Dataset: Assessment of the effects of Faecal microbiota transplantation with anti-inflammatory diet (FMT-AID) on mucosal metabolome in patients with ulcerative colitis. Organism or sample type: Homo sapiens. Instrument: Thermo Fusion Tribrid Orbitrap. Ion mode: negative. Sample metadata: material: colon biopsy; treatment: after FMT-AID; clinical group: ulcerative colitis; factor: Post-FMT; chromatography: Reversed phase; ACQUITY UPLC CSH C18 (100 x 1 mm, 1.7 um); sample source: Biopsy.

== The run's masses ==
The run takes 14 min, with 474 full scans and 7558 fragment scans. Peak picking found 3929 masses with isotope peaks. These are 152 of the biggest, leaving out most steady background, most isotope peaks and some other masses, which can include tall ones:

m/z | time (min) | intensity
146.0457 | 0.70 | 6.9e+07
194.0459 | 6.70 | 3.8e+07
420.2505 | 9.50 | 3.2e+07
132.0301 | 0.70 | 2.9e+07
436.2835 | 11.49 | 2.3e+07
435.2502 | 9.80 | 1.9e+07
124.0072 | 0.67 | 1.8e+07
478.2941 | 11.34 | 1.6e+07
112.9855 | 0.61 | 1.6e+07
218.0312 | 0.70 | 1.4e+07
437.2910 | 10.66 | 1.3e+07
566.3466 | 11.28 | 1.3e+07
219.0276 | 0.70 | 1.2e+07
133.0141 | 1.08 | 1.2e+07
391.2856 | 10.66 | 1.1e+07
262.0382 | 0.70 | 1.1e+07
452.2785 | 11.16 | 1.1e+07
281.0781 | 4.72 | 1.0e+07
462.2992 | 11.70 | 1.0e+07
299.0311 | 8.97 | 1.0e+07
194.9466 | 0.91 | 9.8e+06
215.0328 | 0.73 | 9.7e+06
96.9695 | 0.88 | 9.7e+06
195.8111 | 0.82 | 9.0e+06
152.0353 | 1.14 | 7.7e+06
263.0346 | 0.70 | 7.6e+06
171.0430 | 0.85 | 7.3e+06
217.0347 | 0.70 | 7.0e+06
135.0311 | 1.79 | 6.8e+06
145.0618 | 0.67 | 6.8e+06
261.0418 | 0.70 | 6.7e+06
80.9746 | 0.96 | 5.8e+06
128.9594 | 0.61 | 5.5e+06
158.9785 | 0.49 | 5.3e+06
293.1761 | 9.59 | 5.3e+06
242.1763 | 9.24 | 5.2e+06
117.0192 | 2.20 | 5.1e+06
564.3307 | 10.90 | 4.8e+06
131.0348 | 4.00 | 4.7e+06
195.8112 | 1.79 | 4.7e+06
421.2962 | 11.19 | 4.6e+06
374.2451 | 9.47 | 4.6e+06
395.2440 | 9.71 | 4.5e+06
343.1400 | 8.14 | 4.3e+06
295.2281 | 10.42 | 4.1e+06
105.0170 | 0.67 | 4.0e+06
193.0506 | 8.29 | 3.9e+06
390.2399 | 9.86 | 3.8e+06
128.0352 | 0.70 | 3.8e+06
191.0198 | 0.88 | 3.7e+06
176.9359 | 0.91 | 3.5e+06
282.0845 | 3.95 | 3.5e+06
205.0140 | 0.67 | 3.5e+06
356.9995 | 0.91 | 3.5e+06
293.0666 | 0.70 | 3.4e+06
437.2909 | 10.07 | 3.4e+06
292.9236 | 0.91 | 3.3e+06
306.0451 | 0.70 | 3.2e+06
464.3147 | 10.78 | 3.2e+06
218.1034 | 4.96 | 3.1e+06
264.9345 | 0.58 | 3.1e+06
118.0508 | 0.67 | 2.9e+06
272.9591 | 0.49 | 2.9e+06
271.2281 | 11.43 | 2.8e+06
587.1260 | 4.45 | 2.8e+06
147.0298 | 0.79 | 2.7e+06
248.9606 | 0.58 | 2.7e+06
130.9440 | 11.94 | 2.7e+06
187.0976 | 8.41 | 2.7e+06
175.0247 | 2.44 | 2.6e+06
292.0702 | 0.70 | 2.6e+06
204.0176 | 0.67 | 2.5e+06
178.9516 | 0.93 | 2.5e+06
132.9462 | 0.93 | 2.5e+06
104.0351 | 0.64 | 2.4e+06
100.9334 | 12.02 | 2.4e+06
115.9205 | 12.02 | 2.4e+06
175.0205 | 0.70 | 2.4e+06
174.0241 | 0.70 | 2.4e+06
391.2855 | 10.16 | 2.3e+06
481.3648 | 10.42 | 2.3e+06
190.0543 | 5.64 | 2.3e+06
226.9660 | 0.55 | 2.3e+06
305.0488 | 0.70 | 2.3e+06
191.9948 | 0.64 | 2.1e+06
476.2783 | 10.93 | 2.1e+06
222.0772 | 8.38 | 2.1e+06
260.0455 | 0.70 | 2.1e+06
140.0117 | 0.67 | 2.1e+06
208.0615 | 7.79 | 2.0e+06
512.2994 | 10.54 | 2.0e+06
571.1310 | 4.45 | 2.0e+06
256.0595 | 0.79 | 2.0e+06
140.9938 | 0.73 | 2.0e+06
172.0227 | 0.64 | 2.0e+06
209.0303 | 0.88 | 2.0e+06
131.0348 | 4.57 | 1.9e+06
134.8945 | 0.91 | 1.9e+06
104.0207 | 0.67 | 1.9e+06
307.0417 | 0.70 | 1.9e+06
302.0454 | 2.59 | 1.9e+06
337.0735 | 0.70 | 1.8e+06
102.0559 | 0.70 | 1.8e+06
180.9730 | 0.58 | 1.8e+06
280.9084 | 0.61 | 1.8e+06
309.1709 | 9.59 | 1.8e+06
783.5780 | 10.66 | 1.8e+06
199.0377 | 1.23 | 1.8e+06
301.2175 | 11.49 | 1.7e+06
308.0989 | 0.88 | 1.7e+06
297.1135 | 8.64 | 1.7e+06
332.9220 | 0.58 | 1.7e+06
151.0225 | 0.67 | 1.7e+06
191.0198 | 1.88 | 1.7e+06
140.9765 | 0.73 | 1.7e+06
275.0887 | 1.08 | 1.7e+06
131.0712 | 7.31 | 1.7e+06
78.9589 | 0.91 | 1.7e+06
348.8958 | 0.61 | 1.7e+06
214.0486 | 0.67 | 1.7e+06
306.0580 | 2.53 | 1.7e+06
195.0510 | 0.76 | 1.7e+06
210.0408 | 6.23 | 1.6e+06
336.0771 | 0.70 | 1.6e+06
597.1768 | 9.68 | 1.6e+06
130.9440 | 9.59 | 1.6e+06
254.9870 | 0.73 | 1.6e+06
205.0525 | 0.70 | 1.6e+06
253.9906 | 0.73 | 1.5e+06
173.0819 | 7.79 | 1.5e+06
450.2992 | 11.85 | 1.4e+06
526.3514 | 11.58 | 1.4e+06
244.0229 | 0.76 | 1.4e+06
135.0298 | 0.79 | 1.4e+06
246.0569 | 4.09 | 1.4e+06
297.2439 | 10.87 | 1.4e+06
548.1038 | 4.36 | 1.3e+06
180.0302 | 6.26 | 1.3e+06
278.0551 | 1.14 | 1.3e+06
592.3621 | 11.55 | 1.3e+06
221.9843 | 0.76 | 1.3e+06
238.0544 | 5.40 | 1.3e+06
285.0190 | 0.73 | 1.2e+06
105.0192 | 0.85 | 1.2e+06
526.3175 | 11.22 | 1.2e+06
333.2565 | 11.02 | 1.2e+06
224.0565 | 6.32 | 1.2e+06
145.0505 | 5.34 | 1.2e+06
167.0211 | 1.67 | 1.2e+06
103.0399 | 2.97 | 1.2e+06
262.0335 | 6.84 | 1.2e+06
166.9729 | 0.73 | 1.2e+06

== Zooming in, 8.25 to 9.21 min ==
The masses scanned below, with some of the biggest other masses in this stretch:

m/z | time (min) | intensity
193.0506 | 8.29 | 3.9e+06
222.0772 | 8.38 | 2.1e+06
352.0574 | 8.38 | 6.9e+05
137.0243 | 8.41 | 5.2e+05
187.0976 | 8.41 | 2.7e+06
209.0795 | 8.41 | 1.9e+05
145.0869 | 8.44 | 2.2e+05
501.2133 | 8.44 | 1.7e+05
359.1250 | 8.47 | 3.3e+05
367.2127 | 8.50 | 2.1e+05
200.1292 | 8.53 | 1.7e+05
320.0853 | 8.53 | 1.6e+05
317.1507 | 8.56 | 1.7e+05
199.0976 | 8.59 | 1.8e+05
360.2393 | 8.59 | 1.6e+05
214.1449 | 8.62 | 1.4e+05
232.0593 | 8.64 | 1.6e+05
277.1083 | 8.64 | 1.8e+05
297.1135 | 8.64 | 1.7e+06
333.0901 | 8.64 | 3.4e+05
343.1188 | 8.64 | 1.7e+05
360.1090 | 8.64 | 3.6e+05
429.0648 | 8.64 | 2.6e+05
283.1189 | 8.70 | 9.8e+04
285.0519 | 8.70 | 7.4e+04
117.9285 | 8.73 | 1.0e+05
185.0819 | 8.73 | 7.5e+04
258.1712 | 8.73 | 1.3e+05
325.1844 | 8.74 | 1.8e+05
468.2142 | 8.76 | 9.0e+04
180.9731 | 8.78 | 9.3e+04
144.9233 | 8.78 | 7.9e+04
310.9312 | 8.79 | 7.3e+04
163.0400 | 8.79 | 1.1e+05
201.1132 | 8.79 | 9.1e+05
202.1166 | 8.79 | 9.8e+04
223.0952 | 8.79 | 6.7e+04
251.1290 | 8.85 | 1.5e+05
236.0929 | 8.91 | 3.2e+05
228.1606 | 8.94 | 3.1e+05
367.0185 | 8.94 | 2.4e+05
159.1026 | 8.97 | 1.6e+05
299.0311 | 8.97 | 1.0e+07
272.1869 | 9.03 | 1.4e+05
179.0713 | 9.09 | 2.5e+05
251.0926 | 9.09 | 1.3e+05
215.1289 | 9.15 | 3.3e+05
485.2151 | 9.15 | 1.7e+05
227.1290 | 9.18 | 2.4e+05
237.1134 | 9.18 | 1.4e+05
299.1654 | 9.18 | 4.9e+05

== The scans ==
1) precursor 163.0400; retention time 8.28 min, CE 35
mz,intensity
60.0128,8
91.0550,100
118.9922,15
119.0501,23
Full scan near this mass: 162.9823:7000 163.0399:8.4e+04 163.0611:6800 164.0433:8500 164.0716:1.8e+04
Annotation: Likely Phenylpyruvic acid, O=C(O)C(=O)Cc1ccccc1 (C9H8O3, [M-H]-). (p = 0.88). Class: Benzene and substituted derivatives.
Assigned peaks:
- 119.0501 C8H7O- (CO2 lost)
- 91.0550 C7H7- (C2O3 lost)
Candidates for C9H8O3 [M-H]-, with the chance of each:
- Phenylpyruvic acid, O=C(O)C(=O)Cc1ccccc1, p=0.88
- something else, p=0.12

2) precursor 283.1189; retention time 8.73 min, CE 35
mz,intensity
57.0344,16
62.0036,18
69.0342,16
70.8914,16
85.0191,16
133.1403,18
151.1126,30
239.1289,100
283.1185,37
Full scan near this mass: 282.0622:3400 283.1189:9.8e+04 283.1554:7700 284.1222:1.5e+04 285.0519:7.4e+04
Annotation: Likely formula C14H20O6 ([M-H]-, ion C14H19O6-). (p = 0.90).
Assigned peaks:
- 283.1185 precursor
- 239.1289 C13H19O4- (CO2 lost)
- 151.1126 C10H15O-
- 69.0342 C4H5O-
- 57.0344 C3H5O-
Candidates for C14H20O6 [M-H]-, with the chance of each:
- Cc1c(CCCC(C)O)oc(CCC(=O)O)c1C(=O)O, p=0.17
- CC1OC1C1(C(=O)O)CCCCC1(C(=O)O)C1OC1C, p=0.05
- something else, p=0.78

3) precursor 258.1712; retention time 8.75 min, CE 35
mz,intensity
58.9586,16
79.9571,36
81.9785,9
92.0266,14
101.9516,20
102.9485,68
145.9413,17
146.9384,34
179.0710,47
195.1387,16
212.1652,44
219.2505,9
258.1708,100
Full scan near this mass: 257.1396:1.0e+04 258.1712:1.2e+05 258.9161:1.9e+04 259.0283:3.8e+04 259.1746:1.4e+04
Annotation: Reads as inorganic or metal-containing ion. (p = 0.80)

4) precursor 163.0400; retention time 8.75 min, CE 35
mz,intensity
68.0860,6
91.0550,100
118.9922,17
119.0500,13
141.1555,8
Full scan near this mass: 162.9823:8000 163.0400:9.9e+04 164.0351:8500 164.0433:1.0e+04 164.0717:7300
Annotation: Likely Phenylpyruvic acid, O=C(O)C(=O)Cc1ccccc1 (C9H8O3, [M-H]-). (p = 0.88). Class: Benzene and substituted derivatives.
Assigned peaks:
- 119.0500 C8H7O- (CO2 lost)
- 91.0550 C7H7- (C2O3 lost)
Candidates for C9H8O3 [M-H]-, with the chance of each:
- Phenylpyruvic acid, O=C(O)C(=O)Cc1ccccc1, p=0.88
- something else, p=0.12

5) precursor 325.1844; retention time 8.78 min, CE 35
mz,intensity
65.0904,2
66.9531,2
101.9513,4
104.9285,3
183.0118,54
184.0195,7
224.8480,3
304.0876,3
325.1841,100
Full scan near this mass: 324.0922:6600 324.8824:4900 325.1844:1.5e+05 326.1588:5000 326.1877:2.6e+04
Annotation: Likely formula C18H30O3S ([M-H]-, ion C18H29O3S-). (p = 0.93). Class: Benzene and substituted derivatives. A better scan would help confirm this.
Assigned peaks:
- 325.1841 precursor
- 184.0195 C8H8O3S-•
- 183.0118 C8H7O3S-
Candidates for C18H30O3S [M-H]-, with the chance of each:
- 4-dodecan-3-ylbenzenesulfonic acid, CCCCCCCCCC(CC)c1ccc(S(=O)(=O)O)cc1, p=0.16
- 4-dodecan-6-ylbenzenesulfonic acid, CCCCCCC(CCCCC)c1ccc(S(=O)(=O)O)cc1, p=0.11
- 4-dodecan-2-ylbenzenesulfonic acid, CCCCCCCCCCC(C)c1ccc(S(=O)(=O)O)cc1, p=0.06
- Dodecylbenzenesulfonic acid, CCCCCCCCCCCCc1ccc(S(=O)(=O)O)cc1, p=0.05
- something else, p=0.62

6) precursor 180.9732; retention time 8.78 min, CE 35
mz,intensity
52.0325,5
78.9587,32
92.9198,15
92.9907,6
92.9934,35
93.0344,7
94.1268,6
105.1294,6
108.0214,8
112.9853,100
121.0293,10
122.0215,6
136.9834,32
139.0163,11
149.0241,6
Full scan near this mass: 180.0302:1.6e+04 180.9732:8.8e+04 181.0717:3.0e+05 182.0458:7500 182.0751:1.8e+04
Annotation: Tentatively Trifluoroacetic acid, O=C(O)C(F)(F)F (C2HF3O2, [M-H+HCOONa]-). This ion alone may not settle the call. (p = 0.70) The spectrum may be mixed.
Assigned peaks:
- 136.9834 C2HF3NaO2- (CO2 lost)
- 112.9853 C2F3O2- (CHNaO2 lost)

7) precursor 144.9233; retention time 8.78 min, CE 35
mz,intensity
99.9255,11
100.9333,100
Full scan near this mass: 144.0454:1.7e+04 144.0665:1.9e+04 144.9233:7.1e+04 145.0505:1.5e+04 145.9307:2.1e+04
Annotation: Reads as inorganic or metal-containing ion. (p = 0.80)

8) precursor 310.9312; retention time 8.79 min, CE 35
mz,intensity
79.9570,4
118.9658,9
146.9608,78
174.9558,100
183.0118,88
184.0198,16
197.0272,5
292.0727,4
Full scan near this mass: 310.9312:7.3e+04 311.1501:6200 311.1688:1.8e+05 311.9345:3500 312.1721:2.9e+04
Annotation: Reads as inorganic or metal-containing ion. (p = 0.80) The spectrum may be mixed.

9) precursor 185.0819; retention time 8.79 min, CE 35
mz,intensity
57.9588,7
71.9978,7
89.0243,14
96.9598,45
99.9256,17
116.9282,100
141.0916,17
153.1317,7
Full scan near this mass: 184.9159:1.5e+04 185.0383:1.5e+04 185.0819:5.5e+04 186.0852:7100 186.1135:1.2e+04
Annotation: Neutral losses: CO2 to 141.0916. No confident formula. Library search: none.

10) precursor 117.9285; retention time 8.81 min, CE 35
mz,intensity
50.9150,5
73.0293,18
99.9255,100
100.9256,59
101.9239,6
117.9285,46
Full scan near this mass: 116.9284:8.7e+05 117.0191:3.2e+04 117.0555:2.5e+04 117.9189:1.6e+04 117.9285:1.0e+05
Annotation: Reads as inorganic or metal-containing ion. (p = 0.80)

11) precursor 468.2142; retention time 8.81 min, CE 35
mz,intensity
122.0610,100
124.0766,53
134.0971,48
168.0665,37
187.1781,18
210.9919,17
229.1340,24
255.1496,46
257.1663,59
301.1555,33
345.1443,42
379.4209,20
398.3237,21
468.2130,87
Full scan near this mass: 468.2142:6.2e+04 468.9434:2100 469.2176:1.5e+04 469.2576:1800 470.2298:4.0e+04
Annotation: Likely formula C25H31N3O6 ([M-H]-, ion C25H30N3O6-). (p = 0.70).
Assigned peaks:
- 468.2130 precursor
- 345.1443 C18H21N2O5-
- 301.1555 C17H21N2O3-
- 257.1663 C16H21N2O-
- 255.1496 C16H19N2O-
- 229.1340 C14H17N2O-
- 168.0665 C8H10NO3-
- 134.0971 C9H12N-
- 124.0766 C7H10NO-
- 122.0610 C7H8NO-

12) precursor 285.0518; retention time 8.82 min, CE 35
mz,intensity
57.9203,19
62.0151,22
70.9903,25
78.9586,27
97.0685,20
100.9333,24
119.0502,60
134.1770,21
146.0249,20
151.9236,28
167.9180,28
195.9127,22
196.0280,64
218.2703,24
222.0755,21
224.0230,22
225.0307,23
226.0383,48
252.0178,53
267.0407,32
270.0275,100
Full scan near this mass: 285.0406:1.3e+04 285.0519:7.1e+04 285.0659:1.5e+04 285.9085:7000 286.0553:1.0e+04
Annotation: Ion formula probably C14H9N2O5-. (p = 0.51)

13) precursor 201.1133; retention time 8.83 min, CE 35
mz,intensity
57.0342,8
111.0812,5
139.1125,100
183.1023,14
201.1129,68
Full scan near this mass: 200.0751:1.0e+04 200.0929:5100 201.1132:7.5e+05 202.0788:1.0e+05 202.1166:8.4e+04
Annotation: Putatively Sebacic acid (C10H18O4, [M-H]-): O=C(O)CCCCCCCCC(=O)O. Belongs to Fatty Acyls.
Assigned peaks:
- 201.1129 precursor
- 183.1023 C10H15O3- (H2O lost)
- 139.1125 C9H15O- (CH2O3 lost)
- 111.0812 C7H11O- (C3H6O3 lost)
- 57.0342 C3H5O-

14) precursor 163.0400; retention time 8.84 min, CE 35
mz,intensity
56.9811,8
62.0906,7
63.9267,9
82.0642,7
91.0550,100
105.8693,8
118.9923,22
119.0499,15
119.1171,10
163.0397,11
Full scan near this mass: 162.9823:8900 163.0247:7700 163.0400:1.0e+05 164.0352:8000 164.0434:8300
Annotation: Tentatively Phenylpyruvic acid, O=C(O)C(=O)Cc1ccccc1 (C9H8O3, [M-H]-). (p = 0.63). Class: Benzene and substituted derivatives. A better scan would help confirm this.
Assigned peaks:
- 163.0397 precursor
- 119.0499 C8H7O- (CO2 lost)
- 91.0550 C7H7- (C2O3 lost)
Candidates for C9H8O3 [M-H]-, with the chance of each:
- Phenylpyruvic acid, O=C(O)C(=O)Cc1ccccc1, p=0.63
- something else, p=0.37

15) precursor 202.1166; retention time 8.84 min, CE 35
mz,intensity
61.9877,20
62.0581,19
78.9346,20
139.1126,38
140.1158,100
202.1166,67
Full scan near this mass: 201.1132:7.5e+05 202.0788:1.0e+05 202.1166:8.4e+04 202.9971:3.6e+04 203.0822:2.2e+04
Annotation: The ion is C10H17O4-. What was isolated is the M+1 isotope of that ion. The spectrum may be mixed.

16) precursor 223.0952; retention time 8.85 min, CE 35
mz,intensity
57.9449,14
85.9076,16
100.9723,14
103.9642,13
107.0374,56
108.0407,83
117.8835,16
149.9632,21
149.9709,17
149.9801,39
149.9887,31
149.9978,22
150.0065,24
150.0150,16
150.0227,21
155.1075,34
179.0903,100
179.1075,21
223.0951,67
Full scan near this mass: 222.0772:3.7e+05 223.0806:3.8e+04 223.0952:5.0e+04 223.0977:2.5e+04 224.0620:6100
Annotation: Comes out with scan 13, and the two masses fit one molecule, C10H18O4, as [M-H]- there and [M+Na-2H]- here. So this ion is probably C10H16NaO4-.

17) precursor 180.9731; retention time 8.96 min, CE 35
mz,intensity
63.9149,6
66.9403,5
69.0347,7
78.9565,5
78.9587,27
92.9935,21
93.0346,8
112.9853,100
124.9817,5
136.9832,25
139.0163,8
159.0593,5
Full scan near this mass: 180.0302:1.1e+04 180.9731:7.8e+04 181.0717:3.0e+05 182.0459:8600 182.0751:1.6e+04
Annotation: Likely Trifluoroacetic acid, O=C(O)C(F)(F)F (C2HF3O2, [M-H+HCOONa]-). This ion alone may not settle the call. (p = 0.73) The spectrum may be mixed.
Assigned peaks:
- 136.9832 C2HF3NaO2- (CO2 lost)
- 112.9853 C2F3O2- (CHNaO2 lost)

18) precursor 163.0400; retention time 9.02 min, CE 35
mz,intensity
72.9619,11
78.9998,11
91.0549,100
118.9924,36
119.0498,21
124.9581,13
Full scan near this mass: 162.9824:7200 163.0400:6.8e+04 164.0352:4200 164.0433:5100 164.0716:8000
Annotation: Likely formula C9H8O3 ([M-H]-, ion C9H7O3-). A better scan would help confirm this. (p = 0.91).
Assigned peaks:
- 119.0498 C8H7O- (CO2 lost)
- 91.0549 C7H7- (C2O3 lost)
Candidates for C9H8O3 [M-H]-, with the chance of each:
- Phenylpyruvic acid, O=C(O)C(=O)Cc1ccccc1, p=0.32
- something else, p=0.68

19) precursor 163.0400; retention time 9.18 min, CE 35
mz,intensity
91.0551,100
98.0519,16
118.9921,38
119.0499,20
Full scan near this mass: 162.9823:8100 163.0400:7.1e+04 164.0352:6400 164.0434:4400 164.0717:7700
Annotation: Likely Phenylpyruvic acid, O=C(O)C(=O)Cc1ccccc1 (C9H8O3, [M-H]-). (p = 0.87). Class: Benzene and substituted derivatives.
Assigned peaks:
- 119.0499 C8H7O- (CO2 lost)
- 91.0551 C7H7- (C2O3 lost)
Candidates for C9H8O3 [M-H]-, with the chance of each:
- Phenylpyruvic acid, O=C(O)C(=O)Cc1ccccc1, p=0.87
- something else, p=0.13

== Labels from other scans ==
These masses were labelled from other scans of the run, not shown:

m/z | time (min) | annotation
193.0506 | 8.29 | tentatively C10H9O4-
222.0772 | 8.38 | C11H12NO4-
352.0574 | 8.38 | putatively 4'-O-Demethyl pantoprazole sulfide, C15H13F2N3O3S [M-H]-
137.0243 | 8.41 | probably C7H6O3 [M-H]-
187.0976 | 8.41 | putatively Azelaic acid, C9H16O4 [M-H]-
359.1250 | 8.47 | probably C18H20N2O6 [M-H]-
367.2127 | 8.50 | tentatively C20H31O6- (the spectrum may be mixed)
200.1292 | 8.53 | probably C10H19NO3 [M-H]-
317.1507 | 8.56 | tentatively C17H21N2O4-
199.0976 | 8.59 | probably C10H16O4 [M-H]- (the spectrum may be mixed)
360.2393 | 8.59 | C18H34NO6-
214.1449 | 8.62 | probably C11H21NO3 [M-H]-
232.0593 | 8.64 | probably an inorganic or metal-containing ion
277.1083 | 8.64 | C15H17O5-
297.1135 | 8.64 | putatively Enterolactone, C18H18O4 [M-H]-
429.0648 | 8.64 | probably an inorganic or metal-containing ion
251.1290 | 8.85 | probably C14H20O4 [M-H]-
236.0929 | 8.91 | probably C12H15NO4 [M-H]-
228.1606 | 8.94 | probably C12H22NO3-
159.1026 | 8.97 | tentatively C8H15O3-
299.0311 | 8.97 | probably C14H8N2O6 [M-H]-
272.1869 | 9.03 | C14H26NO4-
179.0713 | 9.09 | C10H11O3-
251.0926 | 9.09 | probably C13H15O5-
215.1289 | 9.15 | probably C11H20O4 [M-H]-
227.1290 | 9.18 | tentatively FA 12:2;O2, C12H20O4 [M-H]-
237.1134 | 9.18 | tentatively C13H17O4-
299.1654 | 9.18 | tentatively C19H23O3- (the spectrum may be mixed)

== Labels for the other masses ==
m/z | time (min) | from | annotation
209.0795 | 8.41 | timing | probably [M+Na-2H]- of the molecule that gives 187.0976 (putatively Azelaic acid)
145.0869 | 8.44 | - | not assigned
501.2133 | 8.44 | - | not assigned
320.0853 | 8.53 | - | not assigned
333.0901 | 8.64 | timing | probably [M+Cl]- of the molecule that gives 297.1135 (putatively Enterolactone)
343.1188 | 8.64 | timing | probably [M+HCOO]- of the molecule that gives 297.1135 (putatively Enterolactone)
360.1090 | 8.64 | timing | probably [M+NO3]- of the molecule that gives 297.1135 (putatively Enterolactone)
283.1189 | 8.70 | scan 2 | probably C14H20O6 [M-H]-
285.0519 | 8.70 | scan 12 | tentatively C14H9N2O5-
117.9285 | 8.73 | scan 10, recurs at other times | probably an inorganic or metal-containing ion (perhaps background, or a peak's tail)
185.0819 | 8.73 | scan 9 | not assigned
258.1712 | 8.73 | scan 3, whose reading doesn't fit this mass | not assigned
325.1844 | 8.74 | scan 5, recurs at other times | probably C18H30O3S [M-H]- (perhaps background, or a peak's tail)
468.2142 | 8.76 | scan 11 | probably C25H31N3O6 [M-H]-
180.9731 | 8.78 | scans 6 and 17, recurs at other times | likely Trifluoroacetic acid, C2HF3O2 [M-H+HCOONa]- (the spectrum may be mixed), usually a lab contaminant (perhaps background, or a peak's tail)
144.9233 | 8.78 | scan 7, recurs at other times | probably an inorganic or metal-containing ion (perhaps background, or a peak's tail)
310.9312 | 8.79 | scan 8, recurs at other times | probably an inorganic or metal-containing ion (perhaps background, or a peak's tail)
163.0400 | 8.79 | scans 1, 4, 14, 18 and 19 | likely Phenylpyruvic acid, C9H8O3 [M-H]-
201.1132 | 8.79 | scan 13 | putatively Sebacic acid, C10H18O4 [M-H]-
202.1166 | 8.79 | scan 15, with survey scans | probably an isotope peak of 201.1132
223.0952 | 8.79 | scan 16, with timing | probably [M+Na-2H]- of the molecule that gives 201.1132 (putatively Sebacic acid)
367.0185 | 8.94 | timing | probably [M-H+HCOONa]- of the molecule that gives 299.0311 (C14H8N2O6)
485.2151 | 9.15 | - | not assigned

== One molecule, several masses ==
- At 8.41 min, 2 masses probably come from one molecule, putatively Azelaic acid (C9H16O4): 187.0976 [M-H]- and 209.0795 [M+Na-2H]-.
- At 8.64 min, 4 masses probably come from one molecule, putatively Enterolactone (C18H18O4): 297.1135 [M-H]-, 343.1188 [M+HCOO]-, 333.0901 [M+Cl]- and 360.1090 [M+NO3]-.
- At 8.79 min, 2 masses probably come from one molecule, putatively Sebacic acid (C10H18O4): 201.1132 [M-H]- and 223.0952 [M+Na-2H]-.
- At 8.97 min, 2 masses probably come from one molecule, C14H8N2O6: 299.0311 [M-H]- and 367.0185 [M-H+HCOONa]-.